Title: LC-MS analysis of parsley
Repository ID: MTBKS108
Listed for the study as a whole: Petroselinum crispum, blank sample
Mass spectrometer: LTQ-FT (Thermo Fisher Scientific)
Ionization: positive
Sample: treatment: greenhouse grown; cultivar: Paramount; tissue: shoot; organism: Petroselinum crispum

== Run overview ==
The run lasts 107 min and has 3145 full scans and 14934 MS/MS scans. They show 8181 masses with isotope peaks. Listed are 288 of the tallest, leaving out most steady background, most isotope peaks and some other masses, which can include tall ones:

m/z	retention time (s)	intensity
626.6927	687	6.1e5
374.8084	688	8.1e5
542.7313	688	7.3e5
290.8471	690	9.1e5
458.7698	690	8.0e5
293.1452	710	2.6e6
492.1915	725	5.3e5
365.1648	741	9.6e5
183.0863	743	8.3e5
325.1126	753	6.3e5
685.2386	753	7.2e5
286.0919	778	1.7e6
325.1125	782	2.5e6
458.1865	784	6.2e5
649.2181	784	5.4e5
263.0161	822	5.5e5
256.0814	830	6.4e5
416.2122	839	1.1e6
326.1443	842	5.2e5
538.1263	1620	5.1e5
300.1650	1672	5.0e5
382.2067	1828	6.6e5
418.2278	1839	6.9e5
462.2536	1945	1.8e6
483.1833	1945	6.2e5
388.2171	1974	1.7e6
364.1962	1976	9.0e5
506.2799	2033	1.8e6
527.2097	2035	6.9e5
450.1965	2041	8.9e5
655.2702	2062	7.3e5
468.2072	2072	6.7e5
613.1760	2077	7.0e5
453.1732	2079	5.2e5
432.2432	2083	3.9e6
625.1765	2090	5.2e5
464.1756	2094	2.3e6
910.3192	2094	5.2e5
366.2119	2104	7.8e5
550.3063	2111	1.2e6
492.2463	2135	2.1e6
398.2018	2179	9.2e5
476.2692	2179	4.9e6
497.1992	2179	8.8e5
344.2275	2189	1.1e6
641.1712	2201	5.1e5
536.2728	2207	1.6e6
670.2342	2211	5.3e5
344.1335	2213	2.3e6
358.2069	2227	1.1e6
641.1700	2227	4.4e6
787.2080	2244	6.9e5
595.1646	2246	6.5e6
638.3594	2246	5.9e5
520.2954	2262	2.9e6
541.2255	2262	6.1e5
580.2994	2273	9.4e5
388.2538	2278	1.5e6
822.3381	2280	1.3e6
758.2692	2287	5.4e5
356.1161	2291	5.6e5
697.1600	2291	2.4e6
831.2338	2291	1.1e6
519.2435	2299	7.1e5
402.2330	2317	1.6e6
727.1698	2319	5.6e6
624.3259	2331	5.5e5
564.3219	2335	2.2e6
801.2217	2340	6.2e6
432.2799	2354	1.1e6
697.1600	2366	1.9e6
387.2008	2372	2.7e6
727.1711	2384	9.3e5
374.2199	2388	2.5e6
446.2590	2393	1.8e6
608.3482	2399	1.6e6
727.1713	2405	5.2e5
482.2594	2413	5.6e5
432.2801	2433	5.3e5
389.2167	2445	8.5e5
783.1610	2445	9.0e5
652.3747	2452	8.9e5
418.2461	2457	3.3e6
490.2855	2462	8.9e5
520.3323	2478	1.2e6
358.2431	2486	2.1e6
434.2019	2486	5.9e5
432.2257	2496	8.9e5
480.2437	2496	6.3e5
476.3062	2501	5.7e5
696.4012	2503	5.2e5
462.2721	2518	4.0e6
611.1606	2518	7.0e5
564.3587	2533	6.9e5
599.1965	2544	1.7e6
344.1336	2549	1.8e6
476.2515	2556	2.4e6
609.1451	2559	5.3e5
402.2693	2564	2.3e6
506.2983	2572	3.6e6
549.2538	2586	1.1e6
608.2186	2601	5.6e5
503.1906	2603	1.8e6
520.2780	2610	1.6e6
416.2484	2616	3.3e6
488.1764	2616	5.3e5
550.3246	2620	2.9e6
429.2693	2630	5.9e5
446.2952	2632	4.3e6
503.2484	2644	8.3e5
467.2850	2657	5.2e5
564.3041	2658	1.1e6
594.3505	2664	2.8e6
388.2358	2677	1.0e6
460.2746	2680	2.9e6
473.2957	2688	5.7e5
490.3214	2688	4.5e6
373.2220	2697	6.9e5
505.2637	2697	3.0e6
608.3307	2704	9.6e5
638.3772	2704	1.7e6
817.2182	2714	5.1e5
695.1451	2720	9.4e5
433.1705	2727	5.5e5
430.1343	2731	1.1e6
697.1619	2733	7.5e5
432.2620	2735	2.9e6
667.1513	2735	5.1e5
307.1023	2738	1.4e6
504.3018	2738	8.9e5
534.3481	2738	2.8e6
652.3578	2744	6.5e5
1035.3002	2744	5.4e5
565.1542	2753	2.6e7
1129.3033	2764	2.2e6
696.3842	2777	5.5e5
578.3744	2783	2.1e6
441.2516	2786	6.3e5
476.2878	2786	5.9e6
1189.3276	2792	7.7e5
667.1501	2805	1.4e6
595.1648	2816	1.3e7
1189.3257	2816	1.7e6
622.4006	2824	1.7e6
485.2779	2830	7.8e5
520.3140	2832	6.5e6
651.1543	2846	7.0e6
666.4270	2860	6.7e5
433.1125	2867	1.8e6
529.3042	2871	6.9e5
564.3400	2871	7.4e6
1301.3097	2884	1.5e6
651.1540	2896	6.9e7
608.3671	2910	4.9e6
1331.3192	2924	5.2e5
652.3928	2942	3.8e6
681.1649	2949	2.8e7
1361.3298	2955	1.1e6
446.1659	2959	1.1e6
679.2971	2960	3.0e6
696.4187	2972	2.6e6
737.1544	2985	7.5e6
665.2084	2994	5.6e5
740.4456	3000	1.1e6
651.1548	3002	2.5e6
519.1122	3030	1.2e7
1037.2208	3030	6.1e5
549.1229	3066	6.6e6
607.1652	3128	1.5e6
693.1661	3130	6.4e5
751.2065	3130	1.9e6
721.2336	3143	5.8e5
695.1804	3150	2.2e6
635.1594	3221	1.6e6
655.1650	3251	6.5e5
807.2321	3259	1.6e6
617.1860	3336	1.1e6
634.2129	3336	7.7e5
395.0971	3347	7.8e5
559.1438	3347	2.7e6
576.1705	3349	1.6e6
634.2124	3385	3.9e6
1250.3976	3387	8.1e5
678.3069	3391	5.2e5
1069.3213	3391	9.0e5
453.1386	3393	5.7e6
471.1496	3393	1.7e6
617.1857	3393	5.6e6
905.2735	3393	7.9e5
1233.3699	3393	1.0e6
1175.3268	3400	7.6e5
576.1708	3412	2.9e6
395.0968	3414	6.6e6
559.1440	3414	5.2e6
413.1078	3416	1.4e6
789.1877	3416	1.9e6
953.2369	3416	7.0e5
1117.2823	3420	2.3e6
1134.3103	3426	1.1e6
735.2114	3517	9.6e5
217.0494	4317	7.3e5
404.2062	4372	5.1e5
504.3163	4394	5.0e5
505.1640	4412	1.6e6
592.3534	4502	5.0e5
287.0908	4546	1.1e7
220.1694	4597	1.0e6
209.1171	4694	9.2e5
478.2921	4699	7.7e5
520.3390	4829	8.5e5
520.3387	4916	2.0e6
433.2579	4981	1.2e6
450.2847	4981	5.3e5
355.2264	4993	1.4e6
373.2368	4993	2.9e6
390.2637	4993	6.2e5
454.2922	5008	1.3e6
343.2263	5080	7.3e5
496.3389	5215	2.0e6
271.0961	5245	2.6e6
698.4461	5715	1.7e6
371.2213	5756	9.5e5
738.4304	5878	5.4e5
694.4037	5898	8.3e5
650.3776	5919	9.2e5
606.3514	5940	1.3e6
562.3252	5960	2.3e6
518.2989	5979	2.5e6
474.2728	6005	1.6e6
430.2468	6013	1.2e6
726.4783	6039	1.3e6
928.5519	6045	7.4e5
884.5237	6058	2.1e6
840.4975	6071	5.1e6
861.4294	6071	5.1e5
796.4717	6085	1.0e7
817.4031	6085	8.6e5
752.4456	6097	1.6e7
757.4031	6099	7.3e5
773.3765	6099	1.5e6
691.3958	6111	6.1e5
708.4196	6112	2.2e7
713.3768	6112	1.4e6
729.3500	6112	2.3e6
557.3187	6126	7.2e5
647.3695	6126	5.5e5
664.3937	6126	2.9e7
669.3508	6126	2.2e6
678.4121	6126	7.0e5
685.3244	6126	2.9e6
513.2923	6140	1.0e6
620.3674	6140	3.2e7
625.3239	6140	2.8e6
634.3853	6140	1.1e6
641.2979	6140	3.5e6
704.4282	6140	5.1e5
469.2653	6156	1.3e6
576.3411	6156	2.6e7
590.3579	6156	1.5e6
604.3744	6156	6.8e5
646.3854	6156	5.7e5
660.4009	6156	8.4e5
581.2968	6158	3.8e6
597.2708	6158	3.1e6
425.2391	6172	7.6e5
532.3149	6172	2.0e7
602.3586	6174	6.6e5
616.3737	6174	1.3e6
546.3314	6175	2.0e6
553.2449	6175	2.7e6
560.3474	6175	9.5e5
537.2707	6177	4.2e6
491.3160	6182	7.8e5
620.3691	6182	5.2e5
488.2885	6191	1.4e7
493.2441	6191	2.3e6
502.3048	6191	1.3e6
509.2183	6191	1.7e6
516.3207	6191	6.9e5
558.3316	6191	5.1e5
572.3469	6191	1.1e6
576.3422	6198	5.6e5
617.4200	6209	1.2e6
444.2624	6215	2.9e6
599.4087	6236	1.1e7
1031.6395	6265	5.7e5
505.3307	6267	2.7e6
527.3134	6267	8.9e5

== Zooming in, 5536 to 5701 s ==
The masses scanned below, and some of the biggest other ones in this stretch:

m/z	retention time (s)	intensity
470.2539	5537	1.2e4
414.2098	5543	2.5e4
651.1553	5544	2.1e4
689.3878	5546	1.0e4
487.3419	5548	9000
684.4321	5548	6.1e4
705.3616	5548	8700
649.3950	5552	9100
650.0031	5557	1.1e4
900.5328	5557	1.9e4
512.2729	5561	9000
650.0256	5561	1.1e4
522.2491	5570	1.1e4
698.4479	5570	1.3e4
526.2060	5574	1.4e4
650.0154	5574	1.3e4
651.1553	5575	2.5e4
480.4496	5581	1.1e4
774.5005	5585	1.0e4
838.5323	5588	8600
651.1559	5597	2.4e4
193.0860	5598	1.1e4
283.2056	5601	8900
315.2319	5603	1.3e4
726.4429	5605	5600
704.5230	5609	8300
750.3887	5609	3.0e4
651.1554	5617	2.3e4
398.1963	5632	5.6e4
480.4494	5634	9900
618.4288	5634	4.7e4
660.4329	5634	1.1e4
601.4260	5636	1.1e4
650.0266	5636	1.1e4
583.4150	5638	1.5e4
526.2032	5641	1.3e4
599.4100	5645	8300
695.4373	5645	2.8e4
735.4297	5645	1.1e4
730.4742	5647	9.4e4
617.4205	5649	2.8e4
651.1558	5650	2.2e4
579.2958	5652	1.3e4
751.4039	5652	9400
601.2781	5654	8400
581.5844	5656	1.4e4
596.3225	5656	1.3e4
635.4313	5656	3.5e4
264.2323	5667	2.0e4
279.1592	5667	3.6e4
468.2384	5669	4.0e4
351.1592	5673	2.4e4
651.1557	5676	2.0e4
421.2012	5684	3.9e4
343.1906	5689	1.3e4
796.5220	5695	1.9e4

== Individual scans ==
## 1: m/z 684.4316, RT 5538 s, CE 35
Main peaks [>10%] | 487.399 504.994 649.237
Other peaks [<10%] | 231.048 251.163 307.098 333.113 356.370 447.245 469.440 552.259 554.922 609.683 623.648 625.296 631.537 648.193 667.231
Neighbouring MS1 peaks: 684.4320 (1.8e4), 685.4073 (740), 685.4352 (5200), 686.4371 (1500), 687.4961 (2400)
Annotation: Ranked ion formulas (unconfirmed): C36H62NO11+, score 0.11.

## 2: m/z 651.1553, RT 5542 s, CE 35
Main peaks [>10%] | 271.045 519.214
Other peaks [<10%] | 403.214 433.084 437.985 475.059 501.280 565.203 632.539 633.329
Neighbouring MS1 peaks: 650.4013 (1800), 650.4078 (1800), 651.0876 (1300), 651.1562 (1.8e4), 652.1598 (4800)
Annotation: Ion formula C29H31O17+; adduct and structure open. This scan alone may not settle the call.
Peak formulas, by exact mass: m/z 433.084 C13H21O16+; m/z 271.045 C11H11O8+

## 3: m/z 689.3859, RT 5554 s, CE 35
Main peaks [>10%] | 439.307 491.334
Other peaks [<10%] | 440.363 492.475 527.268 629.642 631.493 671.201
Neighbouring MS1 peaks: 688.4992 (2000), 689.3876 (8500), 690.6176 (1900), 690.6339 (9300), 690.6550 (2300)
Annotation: Ranked ion formulas (unconfirmed): C33H57N2O13+, score 0.16.

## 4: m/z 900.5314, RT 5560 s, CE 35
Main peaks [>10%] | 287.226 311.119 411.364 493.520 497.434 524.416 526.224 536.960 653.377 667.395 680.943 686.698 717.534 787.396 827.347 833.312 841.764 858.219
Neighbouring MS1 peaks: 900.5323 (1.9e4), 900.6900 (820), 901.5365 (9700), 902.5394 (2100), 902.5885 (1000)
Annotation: Tentative composition C46H78NO16+.

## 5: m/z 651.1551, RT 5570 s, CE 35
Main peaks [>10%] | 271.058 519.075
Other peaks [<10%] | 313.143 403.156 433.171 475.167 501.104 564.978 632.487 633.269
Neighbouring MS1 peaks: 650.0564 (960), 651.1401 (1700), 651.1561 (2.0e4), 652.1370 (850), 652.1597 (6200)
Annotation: Tentative composition C29H31O17+.

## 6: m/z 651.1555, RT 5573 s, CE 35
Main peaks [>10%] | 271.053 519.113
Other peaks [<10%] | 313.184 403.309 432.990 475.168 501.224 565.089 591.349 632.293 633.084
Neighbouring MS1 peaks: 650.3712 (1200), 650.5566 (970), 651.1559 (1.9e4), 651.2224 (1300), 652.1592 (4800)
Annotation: Ion formula C29H31O17+; adduct and structure open. This scan alone may not settle the call.
Peak formulas, by exact mass: m/z 519.113 C24H23O13+; m/z 432.990 C14H9O16+

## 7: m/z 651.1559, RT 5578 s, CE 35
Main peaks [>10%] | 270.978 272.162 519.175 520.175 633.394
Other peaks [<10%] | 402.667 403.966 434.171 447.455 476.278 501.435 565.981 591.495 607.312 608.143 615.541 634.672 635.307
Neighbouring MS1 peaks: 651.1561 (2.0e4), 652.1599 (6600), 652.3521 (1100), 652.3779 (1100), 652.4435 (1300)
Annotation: Ion formula C29H31O17+; adduct and structure open. This scan alone may not settle the call.

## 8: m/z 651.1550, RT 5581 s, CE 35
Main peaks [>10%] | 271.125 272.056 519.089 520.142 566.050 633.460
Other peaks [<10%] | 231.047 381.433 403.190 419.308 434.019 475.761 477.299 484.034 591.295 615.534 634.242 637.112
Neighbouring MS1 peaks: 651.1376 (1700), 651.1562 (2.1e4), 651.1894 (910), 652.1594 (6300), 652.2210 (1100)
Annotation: Ion formula C29H31O17+; adduct and structure open. This scan alone may not settle the call. Some main peaks are unassigned, so the spectrum may be mixed.

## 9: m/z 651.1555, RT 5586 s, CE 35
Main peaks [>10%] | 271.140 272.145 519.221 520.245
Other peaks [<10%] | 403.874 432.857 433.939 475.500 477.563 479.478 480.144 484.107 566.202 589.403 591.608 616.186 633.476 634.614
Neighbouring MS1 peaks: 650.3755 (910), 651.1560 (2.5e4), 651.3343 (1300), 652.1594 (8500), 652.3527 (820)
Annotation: Ion formula C29H31O17+; adduct and structure open. This scan alone may not settle the call. Some main peaks are unassigned, so the spectrum may be mixed.

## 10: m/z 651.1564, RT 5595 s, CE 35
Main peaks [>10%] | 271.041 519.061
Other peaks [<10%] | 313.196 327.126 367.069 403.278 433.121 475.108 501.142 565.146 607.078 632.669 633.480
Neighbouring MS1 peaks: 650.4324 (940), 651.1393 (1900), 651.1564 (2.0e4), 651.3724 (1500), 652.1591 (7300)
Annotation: Ion formula C29H31O17+; adduct and structure open. This scan alone may not settle the call.

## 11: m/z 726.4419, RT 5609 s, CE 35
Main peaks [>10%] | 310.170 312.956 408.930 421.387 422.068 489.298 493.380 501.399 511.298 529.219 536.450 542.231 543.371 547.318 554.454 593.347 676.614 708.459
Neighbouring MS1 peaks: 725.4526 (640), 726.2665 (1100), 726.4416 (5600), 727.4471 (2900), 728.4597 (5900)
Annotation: Tentative composition C38H64NO12+. This scan alone may not settle the call.

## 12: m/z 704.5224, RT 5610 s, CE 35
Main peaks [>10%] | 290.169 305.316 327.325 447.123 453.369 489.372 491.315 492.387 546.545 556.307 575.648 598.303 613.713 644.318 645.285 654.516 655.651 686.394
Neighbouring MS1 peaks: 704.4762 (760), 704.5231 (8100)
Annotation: Tentative composition C38H75NO8P+. Some main peaks are unassigned, so the spectrum may be mixed.

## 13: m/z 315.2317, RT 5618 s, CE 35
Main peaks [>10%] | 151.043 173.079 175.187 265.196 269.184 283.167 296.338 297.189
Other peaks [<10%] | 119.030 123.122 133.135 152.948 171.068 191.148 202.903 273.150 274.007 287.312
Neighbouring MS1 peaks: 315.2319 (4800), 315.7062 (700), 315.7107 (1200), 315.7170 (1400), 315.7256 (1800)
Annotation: Ion formula C21H31O2+; adduct and structure open. This scan alone may not settle the call. Some main peaks are unassigned, so the spectrum may be mixed. The spectrum may be mixed.

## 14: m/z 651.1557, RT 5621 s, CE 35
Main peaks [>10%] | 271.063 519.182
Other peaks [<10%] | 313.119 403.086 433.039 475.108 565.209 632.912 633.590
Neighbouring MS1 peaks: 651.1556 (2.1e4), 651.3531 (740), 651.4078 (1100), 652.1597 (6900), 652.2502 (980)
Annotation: Ranked ion formulas (unconfirmed): C21H37N2O17P2+, score 0.30; C24H38NaO15P2+, score 0.09.

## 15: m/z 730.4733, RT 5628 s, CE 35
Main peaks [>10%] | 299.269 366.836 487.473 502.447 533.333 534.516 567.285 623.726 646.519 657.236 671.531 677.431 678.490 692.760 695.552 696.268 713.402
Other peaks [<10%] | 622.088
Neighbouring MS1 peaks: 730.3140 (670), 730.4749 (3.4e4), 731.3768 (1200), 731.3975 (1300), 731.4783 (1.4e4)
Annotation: Tentative composition C38H68NO12+. Some main peaks are unassigned, so the spectrum may be mixed.

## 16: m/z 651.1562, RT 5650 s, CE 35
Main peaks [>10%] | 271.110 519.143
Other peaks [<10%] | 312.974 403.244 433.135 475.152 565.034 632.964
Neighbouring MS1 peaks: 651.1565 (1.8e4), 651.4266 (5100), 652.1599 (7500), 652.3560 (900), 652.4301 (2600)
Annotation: Ion formula C29H31O17+; adduct and structure open. This scan alone may not settle the call.

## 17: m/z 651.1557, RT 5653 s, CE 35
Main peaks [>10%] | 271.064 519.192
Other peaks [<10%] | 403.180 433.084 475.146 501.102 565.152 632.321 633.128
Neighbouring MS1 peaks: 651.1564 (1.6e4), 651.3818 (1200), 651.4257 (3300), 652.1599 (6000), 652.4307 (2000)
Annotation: Ion formula C29H31O17+; adduct and structure open. This scan alone may not settle the call.

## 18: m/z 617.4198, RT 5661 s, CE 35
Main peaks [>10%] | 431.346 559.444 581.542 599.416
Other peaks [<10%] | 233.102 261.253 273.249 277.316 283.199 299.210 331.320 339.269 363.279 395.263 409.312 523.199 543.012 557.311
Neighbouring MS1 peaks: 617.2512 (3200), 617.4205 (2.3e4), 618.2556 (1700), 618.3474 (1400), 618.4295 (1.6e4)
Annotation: Tentative composition C40H57O5+.

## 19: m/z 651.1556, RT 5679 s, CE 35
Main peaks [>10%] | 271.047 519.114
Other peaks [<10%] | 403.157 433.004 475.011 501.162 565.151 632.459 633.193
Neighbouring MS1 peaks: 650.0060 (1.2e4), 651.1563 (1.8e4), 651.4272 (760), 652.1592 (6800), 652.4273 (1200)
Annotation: Losses from the precursor: C5H8O4 to 519.114. Ranked ion formulas (unconfirmed): C21H37N2O17P2+, score 0.36.

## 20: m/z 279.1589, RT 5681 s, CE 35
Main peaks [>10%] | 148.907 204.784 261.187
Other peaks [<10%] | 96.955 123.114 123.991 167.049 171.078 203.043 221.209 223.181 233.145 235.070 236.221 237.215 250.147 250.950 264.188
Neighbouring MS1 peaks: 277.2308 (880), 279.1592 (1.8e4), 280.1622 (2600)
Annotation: Ion formula C16H23O4+; adduct and structure open. This scan alone may not settle the call. Some main peaks are unassigned, so the spectrum may be mixed.

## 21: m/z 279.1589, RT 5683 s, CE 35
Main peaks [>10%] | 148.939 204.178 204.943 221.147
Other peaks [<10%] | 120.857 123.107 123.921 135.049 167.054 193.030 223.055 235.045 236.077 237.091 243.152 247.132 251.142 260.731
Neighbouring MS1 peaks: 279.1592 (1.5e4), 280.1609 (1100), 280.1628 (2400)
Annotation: Tentative composition C16H23O4+. Some main peaks are unassigned, so the spectrum may be mixed.

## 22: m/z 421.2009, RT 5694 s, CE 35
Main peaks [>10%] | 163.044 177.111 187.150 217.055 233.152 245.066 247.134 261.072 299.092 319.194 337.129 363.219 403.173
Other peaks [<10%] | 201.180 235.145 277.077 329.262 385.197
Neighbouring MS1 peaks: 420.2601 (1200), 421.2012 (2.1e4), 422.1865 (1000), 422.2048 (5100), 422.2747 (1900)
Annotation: Tentative composition C26H29O5+. This scan alone may not settle the call. Some main peaks are unassigned, so the spectrum may be mixed.

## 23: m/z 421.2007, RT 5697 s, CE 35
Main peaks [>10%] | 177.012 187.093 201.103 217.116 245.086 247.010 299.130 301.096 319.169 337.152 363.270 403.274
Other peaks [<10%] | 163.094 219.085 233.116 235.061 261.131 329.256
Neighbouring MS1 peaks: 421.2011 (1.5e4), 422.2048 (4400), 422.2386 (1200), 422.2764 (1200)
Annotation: Tentative composition C26H29O5+. This scan alone may not settle the call. Some main peaks are unassigned, so the spectrum may be mixed.

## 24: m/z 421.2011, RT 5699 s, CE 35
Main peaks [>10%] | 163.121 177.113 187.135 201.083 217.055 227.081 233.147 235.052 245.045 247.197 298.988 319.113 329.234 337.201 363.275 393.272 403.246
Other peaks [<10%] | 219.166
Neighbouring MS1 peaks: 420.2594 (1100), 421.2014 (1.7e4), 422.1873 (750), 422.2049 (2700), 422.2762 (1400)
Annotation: Tentative composition C26H29O5+. This scan alone may not settle the call. Some main peaks are unassigned, so the spectrum may be mixed.

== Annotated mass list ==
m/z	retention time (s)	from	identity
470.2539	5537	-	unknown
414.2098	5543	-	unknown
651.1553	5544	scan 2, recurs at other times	probably C29H31O17+ (perhaps background, or a peak's tail)
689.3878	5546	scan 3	unknown
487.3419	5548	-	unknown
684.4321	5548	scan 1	unknown
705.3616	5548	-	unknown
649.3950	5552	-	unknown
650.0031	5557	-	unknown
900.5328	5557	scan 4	tentatively C46H78NO16+
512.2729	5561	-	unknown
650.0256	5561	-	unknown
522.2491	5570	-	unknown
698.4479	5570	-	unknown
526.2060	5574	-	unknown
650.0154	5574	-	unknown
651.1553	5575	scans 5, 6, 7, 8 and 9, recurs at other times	tentatively C29H31O17+ (perhaps background, or a peak's tail)
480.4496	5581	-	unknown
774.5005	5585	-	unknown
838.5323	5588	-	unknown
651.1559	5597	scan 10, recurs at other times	probably C29H31O17+ (perhaps background, or a peak's tail)
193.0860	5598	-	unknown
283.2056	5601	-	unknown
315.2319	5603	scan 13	probably C21H31O2+ (the spectrum may be mixed)
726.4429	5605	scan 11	tentatively C38H64NO12+
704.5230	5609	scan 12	tentatively C38H75NO8P+ (the spectrum may be mixed)
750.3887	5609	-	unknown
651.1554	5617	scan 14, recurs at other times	unknown (perhaps background, or a peak's tail)
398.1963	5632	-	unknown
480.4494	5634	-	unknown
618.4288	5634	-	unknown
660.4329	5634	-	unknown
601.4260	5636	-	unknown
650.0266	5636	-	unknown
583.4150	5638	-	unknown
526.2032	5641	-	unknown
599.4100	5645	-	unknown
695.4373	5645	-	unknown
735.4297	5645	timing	probably [M+Na]+ of the molecule that gives 730.4742 (tentatively C38H64O12)
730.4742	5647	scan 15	tentatively C38H68NO12+ (the spectrum may be mixed), which with 735.4297 and 751.4039 fits [M+NH4]+ of C38H64O12
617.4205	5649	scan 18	tentatively C40H57O5+
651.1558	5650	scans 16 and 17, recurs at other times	probably C29H31O17+ (perhaps background, or a peak's tail)
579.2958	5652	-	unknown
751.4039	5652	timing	probably [M+K]+ of the molecule that gives 730.4742 (tentatively C38H64O12)
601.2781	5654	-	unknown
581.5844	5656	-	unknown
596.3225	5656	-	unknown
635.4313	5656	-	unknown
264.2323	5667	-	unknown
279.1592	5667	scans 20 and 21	probably C16H23O4+ (the spectrum may be mixed)
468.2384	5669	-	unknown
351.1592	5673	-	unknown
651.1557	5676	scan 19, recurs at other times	unknown (perhaps background, or a peak's tail)
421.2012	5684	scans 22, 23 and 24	tentatively C26H29O5+ (the spectrum may be mixed)
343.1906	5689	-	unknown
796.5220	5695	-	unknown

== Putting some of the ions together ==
- At 5647 s, 3 masses probably come from one molecule, C38H64O12: 730.4742 [M+NH4]+, 735.4297 [M+Na]+ and 751.4039 [M+K]+.